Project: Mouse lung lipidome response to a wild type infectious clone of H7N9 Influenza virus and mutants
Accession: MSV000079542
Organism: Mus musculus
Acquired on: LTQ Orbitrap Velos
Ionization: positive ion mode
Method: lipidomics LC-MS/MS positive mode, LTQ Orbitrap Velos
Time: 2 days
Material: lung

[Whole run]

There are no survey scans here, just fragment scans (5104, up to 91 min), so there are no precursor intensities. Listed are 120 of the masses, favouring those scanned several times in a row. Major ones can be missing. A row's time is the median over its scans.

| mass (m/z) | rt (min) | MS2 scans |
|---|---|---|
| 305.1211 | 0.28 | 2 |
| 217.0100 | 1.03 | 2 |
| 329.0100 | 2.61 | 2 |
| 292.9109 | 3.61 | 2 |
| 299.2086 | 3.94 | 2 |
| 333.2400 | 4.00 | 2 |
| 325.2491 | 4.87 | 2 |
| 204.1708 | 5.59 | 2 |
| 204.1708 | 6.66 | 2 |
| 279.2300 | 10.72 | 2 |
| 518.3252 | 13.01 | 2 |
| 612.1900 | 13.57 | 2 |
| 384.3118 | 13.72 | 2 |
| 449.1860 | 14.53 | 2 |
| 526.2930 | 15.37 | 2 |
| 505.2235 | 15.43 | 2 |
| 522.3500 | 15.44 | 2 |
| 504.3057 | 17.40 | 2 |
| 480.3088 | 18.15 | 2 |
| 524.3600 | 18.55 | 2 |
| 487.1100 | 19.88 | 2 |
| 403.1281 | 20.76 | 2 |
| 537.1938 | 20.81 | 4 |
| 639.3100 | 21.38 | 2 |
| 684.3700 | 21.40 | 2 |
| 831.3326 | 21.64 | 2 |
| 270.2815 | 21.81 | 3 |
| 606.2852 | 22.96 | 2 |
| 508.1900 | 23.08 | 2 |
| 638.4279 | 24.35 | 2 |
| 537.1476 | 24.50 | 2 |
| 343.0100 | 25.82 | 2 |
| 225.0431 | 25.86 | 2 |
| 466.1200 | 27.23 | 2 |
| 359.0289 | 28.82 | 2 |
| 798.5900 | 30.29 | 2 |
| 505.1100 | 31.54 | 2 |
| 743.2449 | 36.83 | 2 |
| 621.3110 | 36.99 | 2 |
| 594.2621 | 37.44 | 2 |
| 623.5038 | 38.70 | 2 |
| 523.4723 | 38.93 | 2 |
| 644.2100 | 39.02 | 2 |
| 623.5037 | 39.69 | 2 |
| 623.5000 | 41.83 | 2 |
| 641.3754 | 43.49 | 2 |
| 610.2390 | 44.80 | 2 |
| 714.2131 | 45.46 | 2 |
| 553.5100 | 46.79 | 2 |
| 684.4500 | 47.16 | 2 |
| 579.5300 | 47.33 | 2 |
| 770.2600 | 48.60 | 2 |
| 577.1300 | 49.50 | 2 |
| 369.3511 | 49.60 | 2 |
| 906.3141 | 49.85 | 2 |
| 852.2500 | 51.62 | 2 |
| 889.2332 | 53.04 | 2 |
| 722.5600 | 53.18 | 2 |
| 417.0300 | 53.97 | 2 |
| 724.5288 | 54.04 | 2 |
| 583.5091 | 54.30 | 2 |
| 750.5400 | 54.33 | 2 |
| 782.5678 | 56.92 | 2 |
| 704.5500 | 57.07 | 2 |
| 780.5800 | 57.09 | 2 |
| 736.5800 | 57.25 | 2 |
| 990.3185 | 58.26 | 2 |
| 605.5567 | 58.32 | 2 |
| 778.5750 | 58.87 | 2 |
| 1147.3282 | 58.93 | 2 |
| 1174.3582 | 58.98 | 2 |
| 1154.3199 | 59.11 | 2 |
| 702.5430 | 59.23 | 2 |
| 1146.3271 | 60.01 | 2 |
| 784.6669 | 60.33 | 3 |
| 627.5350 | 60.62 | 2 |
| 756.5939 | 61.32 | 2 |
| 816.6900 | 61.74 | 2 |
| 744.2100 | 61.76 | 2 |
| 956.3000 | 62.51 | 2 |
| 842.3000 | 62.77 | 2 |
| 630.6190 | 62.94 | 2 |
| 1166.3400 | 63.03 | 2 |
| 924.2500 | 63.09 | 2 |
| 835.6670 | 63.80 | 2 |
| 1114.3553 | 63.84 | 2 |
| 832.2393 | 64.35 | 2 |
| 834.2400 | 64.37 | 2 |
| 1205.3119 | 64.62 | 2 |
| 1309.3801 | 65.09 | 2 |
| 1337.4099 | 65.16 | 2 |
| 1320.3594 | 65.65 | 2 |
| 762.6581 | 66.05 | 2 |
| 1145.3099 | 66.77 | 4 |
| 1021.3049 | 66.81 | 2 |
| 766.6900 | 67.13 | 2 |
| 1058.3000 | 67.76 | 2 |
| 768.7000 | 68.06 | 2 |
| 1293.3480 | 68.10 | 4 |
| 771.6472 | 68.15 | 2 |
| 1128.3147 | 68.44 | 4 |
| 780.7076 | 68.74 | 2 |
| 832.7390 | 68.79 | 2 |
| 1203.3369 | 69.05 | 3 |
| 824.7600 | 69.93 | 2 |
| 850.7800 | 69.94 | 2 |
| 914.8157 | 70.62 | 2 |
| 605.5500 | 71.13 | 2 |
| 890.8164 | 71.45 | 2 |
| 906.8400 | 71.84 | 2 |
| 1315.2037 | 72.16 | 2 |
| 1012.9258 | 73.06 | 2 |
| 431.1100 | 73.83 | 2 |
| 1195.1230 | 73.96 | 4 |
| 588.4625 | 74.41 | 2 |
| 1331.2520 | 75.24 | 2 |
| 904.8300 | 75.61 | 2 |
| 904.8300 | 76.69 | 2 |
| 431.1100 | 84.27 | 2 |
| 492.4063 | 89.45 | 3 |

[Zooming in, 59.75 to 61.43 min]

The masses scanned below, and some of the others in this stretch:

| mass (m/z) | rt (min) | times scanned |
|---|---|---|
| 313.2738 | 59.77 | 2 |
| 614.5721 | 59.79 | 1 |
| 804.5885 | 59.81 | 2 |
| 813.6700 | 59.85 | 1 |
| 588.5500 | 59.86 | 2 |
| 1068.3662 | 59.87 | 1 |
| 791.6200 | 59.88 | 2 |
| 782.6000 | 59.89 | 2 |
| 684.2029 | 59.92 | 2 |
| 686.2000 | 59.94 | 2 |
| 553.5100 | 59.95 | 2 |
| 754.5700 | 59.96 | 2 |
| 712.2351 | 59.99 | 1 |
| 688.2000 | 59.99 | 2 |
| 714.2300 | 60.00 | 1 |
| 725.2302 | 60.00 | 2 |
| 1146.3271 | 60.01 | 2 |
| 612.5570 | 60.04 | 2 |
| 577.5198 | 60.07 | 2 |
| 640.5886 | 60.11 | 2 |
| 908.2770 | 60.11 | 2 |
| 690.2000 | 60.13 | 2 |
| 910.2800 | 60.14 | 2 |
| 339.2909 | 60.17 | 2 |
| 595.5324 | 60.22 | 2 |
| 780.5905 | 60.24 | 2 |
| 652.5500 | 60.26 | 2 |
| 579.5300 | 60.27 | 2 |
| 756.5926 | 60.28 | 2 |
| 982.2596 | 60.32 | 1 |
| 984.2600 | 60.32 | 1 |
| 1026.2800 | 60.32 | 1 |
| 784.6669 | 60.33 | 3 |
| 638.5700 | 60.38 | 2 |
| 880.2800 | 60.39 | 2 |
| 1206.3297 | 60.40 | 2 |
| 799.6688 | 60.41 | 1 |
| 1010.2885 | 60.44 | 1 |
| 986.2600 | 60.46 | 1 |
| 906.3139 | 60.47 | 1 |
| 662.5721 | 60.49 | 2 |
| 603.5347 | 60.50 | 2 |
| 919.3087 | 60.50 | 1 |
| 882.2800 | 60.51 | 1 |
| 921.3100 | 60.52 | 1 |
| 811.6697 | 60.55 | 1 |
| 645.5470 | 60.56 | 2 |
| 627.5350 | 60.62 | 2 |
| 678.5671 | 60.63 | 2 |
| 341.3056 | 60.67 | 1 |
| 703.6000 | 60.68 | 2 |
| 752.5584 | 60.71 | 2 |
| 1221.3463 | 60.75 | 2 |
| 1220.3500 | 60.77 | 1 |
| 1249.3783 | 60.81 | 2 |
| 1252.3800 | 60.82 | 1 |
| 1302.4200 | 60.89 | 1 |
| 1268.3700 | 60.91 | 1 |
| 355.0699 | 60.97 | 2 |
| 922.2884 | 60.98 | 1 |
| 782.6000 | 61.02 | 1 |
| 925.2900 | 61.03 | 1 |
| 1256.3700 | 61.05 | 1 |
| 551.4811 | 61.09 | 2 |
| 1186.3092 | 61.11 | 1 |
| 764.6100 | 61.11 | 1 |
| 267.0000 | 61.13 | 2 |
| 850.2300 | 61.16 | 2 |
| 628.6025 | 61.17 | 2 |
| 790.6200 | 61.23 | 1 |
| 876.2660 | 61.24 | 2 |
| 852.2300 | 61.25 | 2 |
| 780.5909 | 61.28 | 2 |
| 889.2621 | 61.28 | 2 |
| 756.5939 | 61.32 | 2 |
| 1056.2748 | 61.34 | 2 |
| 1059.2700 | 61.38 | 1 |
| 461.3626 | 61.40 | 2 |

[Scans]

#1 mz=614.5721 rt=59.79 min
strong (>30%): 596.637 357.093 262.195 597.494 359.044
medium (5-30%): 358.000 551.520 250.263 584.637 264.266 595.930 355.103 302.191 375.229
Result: Best ion formula, uncertain: C37H76NO5+. Some main peaks are unassigned, so the spectrum may be mixed.

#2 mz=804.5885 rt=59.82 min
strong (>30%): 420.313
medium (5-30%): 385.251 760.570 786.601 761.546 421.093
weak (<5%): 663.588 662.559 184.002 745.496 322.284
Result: The ion is C47H83NO7P+. Estimated probability 0.98. Class: Glycerophospholipids. This scan alone may not settle the call.
Annotated peaks:
- m/z 420.313 C25H42NO4+
- m/z 385.251 C21H38O4P+

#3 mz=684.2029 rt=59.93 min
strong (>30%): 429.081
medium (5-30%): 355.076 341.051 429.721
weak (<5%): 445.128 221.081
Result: Likely siloxane background ion. This scan alone may not settle the call. Estimated probability 0.93.

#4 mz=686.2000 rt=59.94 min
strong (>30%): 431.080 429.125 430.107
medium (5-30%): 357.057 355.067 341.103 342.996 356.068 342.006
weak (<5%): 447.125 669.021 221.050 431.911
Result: Likely siloxane background ion. This scan alone may not settle the call. Estimated probability 0.93.

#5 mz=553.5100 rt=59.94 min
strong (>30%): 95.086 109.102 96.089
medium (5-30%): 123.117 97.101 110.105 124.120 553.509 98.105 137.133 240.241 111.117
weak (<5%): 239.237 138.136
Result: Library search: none. No formula scored well. By mass alone: 137.133 C10H17+, 123.117 C9H15+, 111.117 C8H15+, 109.102 C8H13+, 97.101 C7H13+, 95.086 C7H11+.

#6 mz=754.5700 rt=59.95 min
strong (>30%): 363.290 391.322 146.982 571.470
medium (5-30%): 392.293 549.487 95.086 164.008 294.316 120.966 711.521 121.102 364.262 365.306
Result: Best ion formula, uncertain: C43H81NO7P+. Estimated probability 0.87. Class: Glycerophospholipids.
Annotated peaks:
- m/z 711.521 C40H74NO7P+•
- m/z 549.487 C35H65O4+
- m/z 392.293 C20H43NO4P+
- m/z 391.322 C25H43O3+
- m/z 365.306 C23H41O3+
- m/z 364.262 C18H39NO4P+
- m/z 363.290 C23H39O3+
- m/z 294.316 C20H40N+
- m/z 121.102 C9H13+
- m/z 95.086 C7H11+

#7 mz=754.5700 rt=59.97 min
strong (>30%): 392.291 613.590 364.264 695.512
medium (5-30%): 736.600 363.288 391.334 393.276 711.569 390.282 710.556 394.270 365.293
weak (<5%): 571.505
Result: Best ion formula, uncertain: C41H82NNaO7P+. This spectrum alone may not be enough to confirm it. Estimated probability 0.60.
Annotated peaks:
- m/z 711.569 C40H81NaO6P+
- m/z 613.590 C40H78NaO2+
- m/z 571.505 C36H68NaO3+
- m/z 364.264 C25H34NO+
- m/z 363.288 C21H40NaO3+

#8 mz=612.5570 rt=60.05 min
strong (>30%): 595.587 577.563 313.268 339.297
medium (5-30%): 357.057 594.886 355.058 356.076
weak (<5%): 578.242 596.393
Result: The ion is C37H74NO5+. This scan alone may not settle the call. Some main peaks are unassigned, so the spectrum may be mixed.

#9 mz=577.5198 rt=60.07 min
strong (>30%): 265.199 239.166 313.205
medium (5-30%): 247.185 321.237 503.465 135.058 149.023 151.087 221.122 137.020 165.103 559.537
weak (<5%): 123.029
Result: The ion is C37H69O4+. This scan alone may not settle the call.

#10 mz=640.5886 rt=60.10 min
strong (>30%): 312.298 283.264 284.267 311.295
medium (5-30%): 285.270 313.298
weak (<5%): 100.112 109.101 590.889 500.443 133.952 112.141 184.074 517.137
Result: The ion is C39H78NO5+.

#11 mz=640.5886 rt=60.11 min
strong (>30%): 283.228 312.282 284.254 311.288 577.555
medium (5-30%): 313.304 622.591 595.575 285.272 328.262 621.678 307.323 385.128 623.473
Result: Best ion formula, uncertain: C39H78NO5+.

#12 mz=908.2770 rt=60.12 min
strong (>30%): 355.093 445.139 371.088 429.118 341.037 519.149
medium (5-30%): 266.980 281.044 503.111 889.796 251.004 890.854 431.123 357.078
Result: Likely siloxane background ion. This scan alone may not settle the call. Estimated probability 0.93.

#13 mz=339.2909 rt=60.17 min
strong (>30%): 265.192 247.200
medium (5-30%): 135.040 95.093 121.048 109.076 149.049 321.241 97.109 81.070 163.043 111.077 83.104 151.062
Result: The ion is C21H39O3+. This scan alone may not settle the call. Some main peaks are unassigned, so the spectrum may be mixed.

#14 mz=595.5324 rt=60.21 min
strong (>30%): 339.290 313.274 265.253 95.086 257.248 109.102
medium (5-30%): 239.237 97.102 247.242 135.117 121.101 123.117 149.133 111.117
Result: Ion C37H71O5+, likely [M+H]+ of C37H70O5; structure open. Estimated probability 0.94. Class: Glycerolipids.
Annotated peaks:
- m/z 339.290 C21H39O3+
- m/z 313.274 C19H37O3+
- m/z 265.253 C18H33O+
- m/z 257.248 C16H33O2+
- m/z 247.242 C18H31+
- m/z 239.237 C16H31O+
- m/z 149.133 C11H17+
- m/z 135.117 C10H15+
- m/z 123.117 C9H15+
- m/z 121.101 C9H13+
- m/z 111.117 C8H15+
- m/z 109.102 C8H13+
- m/z 97.102 C7H13+
- m/z 95.086 C7H11+

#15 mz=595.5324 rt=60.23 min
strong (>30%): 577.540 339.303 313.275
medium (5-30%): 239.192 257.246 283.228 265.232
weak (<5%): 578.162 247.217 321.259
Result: Best ion formula, uncertain: C37H71O5+. This scan alone may not settle the call. Some main peaks are unassigned, so the spectrum may be mixed.

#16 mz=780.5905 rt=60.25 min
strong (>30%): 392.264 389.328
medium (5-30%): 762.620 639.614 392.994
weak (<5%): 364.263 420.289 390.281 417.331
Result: Best ion formula, uncertain: C45H83NO7P+. This scan alone may not settle the call. Estimated probability 0.73.

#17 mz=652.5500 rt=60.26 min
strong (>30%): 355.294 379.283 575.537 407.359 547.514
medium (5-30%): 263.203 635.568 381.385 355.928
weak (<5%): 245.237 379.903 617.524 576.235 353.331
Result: The ion is C39H74NO6+. This scan alone may not settle the call.

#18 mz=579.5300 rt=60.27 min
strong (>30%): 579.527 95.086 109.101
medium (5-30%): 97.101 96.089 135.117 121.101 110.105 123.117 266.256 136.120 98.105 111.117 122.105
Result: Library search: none. No formula scored well. By mass alone: 135.117 C10H15+, 123.117 C9H15+, 121.101 C9H13+, 111.117 C8H15+, 109.101 C8H13+, 97.101 C7H13+, 95.086 C7H11+.

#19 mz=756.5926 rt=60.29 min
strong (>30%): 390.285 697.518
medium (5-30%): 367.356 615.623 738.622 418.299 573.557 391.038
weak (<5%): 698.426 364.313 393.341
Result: The ion is C43H83NO7P+. This scan alone may not settle the call.

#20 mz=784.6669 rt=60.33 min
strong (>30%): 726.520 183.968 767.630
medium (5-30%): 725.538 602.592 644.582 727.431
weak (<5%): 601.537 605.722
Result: The ion is C46H90NO8+. This scan alone may not settle the call. Some main peaks are unassigned, so the spectrum may be mixed.

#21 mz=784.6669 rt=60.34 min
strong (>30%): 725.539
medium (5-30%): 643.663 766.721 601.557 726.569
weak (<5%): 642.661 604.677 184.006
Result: The ion is C46H90NO8+. This scan alone may not settle the call. Some main peaks are unassigned, so the spectrum may be mixed.

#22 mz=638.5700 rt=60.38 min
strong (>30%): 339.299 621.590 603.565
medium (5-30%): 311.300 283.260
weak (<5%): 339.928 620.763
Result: Best ion formula, uncertain: C39H76NO5+. Some main peaks are unassigned, so the spectrum may be mixed.

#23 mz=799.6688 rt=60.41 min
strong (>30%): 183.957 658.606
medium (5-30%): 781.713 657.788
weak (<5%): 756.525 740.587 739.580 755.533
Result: Best ion formula, uncertain: C46H92N2O6P+. This scan alone may not settle the call.

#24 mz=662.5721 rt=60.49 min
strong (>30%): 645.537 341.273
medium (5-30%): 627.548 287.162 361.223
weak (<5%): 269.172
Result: The ion is C41H76NO5+. This scan alone may not settle the call.

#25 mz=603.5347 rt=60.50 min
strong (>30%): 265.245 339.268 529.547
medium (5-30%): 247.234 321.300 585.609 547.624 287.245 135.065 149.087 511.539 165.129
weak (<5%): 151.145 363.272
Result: Best ion formula, uncertain: C39H71O4+. Some main peaks are unassigned, so the spectrum may be mixed.

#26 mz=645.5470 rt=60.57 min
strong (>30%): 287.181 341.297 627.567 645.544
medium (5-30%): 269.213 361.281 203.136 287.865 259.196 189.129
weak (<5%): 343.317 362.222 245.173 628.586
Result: The ion is C41H73O5+. This scan alone may not settle the call.

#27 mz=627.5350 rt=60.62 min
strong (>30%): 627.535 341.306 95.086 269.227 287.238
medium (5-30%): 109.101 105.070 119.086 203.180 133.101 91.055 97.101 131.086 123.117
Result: Best ion formula, uncertain: C41H71O4+.
Annotated peaks:
- m/z 627.535 precursor
- m/z 341.306 C21H41O3+
- m/z 287.238 C20H31O+
- m/z 269.227 C20H29+
- m/z 203.180 C15H23+
- m/z 133.101 C10H13+
- m/z 131.086 C10H11+
- m/z 123.117 C9H15+
- m/z 119.086 C9H11+
- m/z 109.101 C8H13+
- m/z 105.070 C8H9+
- m/z 97.101 C7H13+
- m/z 95.086 C7H11+
- m/z 91.055 C7H7+

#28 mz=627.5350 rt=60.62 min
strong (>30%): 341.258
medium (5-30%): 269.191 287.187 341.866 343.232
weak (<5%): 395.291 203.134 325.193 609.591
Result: Best ion formula, uncertain: C41H71O4+. This scan alone may not settle the call. Some main peaks are unassigned, so the spectrum may be mixed.

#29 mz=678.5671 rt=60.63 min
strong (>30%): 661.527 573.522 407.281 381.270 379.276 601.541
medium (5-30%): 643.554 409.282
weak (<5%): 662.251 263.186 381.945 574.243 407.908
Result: The ion is C41H76NO6+. This scan alone may not settle the call.

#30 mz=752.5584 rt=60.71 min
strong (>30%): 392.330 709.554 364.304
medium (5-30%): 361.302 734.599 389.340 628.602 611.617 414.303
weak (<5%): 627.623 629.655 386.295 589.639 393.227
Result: Best ion formula, uncertain: C43H79NO7P+. Estimated probability 0.76. Class: Glycerophospholipids.
Annotated peaks:
- m/z 709.554 C42H78O6P+
- m/z 628.602 C42H78NO2+
- m/z 414.303 C26H40NO3+
- m/z 392.330 C21H47NO3P+

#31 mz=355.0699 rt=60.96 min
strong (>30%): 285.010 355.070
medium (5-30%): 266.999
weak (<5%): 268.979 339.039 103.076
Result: Likely siloxane background ion. Estimated probability 0.95.

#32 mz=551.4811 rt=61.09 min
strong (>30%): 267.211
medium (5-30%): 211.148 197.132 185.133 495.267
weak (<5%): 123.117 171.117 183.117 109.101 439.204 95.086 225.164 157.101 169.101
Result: Best ion formula, uncertain: C38H63O2+. Estimated probability 0.55.
Candidates for C38H62O2 [M+H]+, with the chance of each:
- CCCCCCCCCCCCCCCCCC(=O)OCC=C(C)C=CC=C(C)C=CC1=C(C)C=CCC1(C)C (in silico), p=0.18
- other, p=0.82
Annotated peaks:
- m/z 267.211 C20H27+
- m/z 211.148 C16H19+
- m/z 197.132 C15H17+
- m/z 185.133 C14H17+
- m/z 183.117 C14H15+
- m/z 171.117 C13H15+
- m/z 123.117 C9H15+
- m/z 109.101 C8H13+

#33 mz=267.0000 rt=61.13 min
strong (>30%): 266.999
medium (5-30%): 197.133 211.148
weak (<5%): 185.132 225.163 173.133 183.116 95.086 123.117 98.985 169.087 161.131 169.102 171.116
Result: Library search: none. No formula scored well.

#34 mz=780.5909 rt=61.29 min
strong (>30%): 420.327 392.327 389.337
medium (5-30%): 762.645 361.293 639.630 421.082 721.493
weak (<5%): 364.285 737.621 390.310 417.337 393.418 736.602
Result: Best ion formula, uncertain: C45H83NO7P+. This scan alone may not settle the call.

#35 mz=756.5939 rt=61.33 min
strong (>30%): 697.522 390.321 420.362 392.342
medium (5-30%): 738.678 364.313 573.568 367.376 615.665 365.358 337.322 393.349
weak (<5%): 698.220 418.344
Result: Best ion formula, uncertain: C43H83NO7P+. This scan alone may not settle the call.

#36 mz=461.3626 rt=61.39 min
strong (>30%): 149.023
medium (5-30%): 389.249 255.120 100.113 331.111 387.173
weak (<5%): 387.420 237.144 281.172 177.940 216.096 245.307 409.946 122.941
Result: Ion C29H49O4+, likely [M+H]+ of C29H48O4; structure open. Estimated probability 0.84. Class: Benzene and substituted derivatives. This scan alone may not settle the call.
Candidates for C29H48O4 [M+H]+, with the chance of each:
- 1-O-decyl 2-O-undecyl benzene-1,2-dicarboxylate, CCCCCCCCCCCOC(=O)c1ccccc1C(=O)OCCCCCCCCCC, p=0.18
- 2-henicosoxycarbonylbenzoic acid, CCCCCCCCCCCCCCCCCCCCCOC(=O)c1ccccc1C(=O)O, p=0.07
- 1-O-decyl 2-O-(9-methyldecyl) benzene-1,2-dicarboxylate, CCCCCCCCCCOC(=O)c1ccccc1C(=O)OCCCCCCCCC(C)C, p=0.03
- other, p=0.72
Annotated peaks:
- m/z 149.023 C8H5O3+

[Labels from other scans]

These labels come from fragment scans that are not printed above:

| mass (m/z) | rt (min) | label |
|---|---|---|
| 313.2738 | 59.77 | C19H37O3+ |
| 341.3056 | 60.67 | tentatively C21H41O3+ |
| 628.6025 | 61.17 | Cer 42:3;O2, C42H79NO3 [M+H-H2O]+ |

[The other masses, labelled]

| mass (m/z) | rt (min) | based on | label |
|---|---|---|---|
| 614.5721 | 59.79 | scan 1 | tentatively C37H76NO5+ (the spectrum may be mixed) |
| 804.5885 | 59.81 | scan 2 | probably C47H83NO7P+ |
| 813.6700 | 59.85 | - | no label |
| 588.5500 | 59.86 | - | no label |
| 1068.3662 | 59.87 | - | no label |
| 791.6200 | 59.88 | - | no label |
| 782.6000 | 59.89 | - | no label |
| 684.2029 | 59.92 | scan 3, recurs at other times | probably a siloxane background ion (perhaps background, or a peak's tail) |
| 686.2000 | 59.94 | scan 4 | probably a siloxane background ion |
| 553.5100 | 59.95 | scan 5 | no label |
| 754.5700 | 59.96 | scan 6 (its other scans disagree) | tentatively C43H81NO7P+ |
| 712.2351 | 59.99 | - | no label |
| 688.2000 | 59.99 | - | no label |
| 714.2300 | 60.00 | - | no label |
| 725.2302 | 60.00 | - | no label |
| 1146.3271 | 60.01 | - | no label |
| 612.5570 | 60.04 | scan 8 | probably C37H74NO5+ (the spectrum may be mixed) |
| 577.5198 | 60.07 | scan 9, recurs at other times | probably C37H69O4+ (perhaps background, or a peak's tail) |
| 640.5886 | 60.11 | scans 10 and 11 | probably C39H78NO5+ |
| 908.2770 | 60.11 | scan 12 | probably a siloxane background ion |
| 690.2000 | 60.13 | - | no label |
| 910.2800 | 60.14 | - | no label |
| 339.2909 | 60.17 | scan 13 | probably C21H39O3+ (the spectrum may be mixed) |
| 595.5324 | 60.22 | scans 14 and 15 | probably C37H70O5 [M+H]+ |
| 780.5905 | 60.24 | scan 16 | tentatively C45H83NO7P+ |
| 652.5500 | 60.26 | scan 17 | probably C39H74NO6+ |
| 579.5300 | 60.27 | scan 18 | no label |
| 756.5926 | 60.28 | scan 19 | probably C43H83NO7P+ |
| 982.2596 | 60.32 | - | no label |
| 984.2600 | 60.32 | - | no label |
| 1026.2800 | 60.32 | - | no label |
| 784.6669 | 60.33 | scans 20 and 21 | probably C46H90NO8+ (the spectrum may be mixed) |
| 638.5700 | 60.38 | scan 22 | tentatively C39H76NO5+ (the spectrum may be mixed) |
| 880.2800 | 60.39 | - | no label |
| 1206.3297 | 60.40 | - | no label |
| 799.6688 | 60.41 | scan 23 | tentatively C46H92N2O6P+ |
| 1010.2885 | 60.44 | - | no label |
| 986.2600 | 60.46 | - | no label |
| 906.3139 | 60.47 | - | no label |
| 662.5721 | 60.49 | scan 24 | probably C41H76NO5+ |
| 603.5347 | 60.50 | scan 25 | tentatively C39H71O4+ (the spectrum may be mixed) |
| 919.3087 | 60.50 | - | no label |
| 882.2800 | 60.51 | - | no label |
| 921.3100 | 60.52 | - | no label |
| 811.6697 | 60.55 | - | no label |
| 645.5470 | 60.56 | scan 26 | probably C41H73O5+ |
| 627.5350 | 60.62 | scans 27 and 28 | tentatively C41H71O4+ |
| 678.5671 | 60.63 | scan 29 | probably C41H76NO6+ |
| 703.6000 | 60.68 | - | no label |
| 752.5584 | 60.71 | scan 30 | tentatively C43H79NO7P+ |
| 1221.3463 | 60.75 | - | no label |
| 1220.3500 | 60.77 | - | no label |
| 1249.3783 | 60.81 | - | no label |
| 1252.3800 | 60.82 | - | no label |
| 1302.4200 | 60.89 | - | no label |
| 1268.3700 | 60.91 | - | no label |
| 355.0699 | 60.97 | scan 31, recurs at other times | probably a siloxane background ion (perhaps background, or a peak's tail) |
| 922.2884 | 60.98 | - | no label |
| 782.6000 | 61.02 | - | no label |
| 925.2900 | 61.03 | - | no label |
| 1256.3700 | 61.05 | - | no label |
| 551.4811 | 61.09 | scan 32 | tentatively C38H63O2+ |
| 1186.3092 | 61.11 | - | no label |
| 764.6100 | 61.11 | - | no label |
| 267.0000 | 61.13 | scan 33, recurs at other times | no label (perhaps background, or a peak's tail) |
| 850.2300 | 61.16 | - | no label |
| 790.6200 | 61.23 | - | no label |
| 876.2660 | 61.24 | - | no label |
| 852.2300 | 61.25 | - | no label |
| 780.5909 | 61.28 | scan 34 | tentatively C45H83NO7P+ |
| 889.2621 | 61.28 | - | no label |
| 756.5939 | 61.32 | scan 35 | tentatively C43H83NO7P+ |
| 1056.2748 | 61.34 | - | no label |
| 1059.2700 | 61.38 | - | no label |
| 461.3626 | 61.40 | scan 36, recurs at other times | probably C29H48O4 [M+H]+ (perhaps background, or a peak's tail) |